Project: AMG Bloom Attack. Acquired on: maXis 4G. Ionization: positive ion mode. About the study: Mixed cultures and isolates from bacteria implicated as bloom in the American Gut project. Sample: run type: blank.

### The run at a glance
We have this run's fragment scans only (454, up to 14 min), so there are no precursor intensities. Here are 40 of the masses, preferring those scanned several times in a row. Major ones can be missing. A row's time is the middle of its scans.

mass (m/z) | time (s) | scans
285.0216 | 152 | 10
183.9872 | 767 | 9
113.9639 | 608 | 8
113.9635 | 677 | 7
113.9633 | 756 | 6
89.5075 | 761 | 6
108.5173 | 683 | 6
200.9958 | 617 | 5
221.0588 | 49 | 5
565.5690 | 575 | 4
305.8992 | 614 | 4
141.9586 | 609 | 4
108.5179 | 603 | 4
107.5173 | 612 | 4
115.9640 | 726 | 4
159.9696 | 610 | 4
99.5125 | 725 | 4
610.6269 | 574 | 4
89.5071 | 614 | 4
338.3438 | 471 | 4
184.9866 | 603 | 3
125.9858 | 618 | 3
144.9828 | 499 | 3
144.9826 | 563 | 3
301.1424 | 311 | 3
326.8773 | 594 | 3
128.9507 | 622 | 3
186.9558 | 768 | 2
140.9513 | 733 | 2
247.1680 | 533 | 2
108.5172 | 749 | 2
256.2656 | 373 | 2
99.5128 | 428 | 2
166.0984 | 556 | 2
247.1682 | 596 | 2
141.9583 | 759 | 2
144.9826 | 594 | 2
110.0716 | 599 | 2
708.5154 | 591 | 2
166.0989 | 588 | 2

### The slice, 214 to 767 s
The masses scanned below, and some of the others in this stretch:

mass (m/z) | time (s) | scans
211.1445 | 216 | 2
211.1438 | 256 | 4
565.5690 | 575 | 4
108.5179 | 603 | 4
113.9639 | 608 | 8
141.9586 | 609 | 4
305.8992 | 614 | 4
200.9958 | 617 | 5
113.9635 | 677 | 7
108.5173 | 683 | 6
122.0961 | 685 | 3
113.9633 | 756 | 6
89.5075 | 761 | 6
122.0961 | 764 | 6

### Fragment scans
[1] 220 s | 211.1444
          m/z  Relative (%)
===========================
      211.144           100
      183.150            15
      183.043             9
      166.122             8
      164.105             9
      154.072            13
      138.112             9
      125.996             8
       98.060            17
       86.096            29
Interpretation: The ion is C11H19N2O2+. Class: Carboxylic acids and derivatives.
Peak formulas, by exact mass:
  86.096: C5H12N+
  98.060: C5H8NO+
  164.105: C10H14NO+
  166.122: C10H16NO+
  183.150: C10H19N2O+
  211.144: C11H19N2O2+ precursor
Possible structures for C11H18N2O2 [M+H]+ (probability):
  Cyclo(proline-leucine), CC(C)CC1NC(=O)C2CCCN2C1=O, p=17%
  not listed, p=83%

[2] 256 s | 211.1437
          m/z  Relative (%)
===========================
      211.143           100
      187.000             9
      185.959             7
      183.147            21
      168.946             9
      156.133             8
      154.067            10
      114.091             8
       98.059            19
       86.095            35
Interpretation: The ion is C11H19N2O2+.
Peak formulas, by exact mass:
  86.095: C5H12N+
  98.059: C5H8NO+
  114.091: C6H12NO+
  183.147: C10H19N2O+
  211.143: C11H19N2O2+ precursor
Possible structures for C11H18N2O2 [M+H]+ (probability):
  Cyclo(proline-leucine), CC(C)CC1NC(=O)C2CCCN2C1=O, p=12%
  CCCCC1NC(=O)C2CCCN2C1=O, p=5%
  not listed, p=83%

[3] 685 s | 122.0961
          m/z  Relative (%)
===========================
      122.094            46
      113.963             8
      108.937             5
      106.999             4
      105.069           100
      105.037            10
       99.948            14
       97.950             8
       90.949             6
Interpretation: The ion is C8H12N+.
Peak formulas, by exact mass:
  105.069: C8H9+

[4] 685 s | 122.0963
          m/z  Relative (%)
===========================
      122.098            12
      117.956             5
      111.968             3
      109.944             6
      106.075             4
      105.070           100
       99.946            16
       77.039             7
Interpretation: The ion is C8H12N+. Class: Benzene and substituted derivatives.
Peak formulas, by exact mass:
  77.039: C6H5+
  105.070: C8H9+
  122.098: C8H12N+ precursor

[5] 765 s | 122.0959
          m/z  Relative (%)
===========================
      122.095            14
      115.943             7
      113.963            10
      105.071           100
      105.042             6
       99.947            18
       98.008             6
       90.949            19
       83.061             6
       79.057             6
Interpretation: The ion is C8H12N+.
Peak formulas, by exact mass:
  105.071: C8H9+
  122.095: C8H12N+ precursor

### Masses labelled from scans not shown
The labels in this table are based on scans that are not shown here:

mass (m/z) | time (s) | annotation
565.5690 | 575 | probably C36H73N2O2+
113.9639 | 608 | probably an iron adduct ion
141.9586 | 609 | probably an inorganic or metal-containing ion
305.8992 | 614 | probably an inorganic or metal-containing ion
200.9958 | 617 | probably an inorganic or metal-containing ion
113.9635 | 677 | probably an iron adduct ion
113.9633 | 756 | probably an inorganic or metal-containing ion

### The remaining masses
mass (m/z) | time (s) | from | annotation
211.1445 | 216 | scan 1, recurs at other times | C11H19N2O2+ (perhaps background, or a peak's tail)
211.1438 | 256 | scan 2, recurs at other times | C11H19N2O2+ (perhaps background, or a peak's tail)
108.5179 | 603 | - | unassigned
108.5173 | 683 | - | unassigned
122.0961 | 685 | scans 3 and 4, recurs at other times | C8H12N+ (perhaps background, or a peak's tail)
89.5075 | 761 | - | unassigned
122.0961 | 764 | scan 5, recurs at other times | C8H12N+ (perhaps background, or a peak's tail)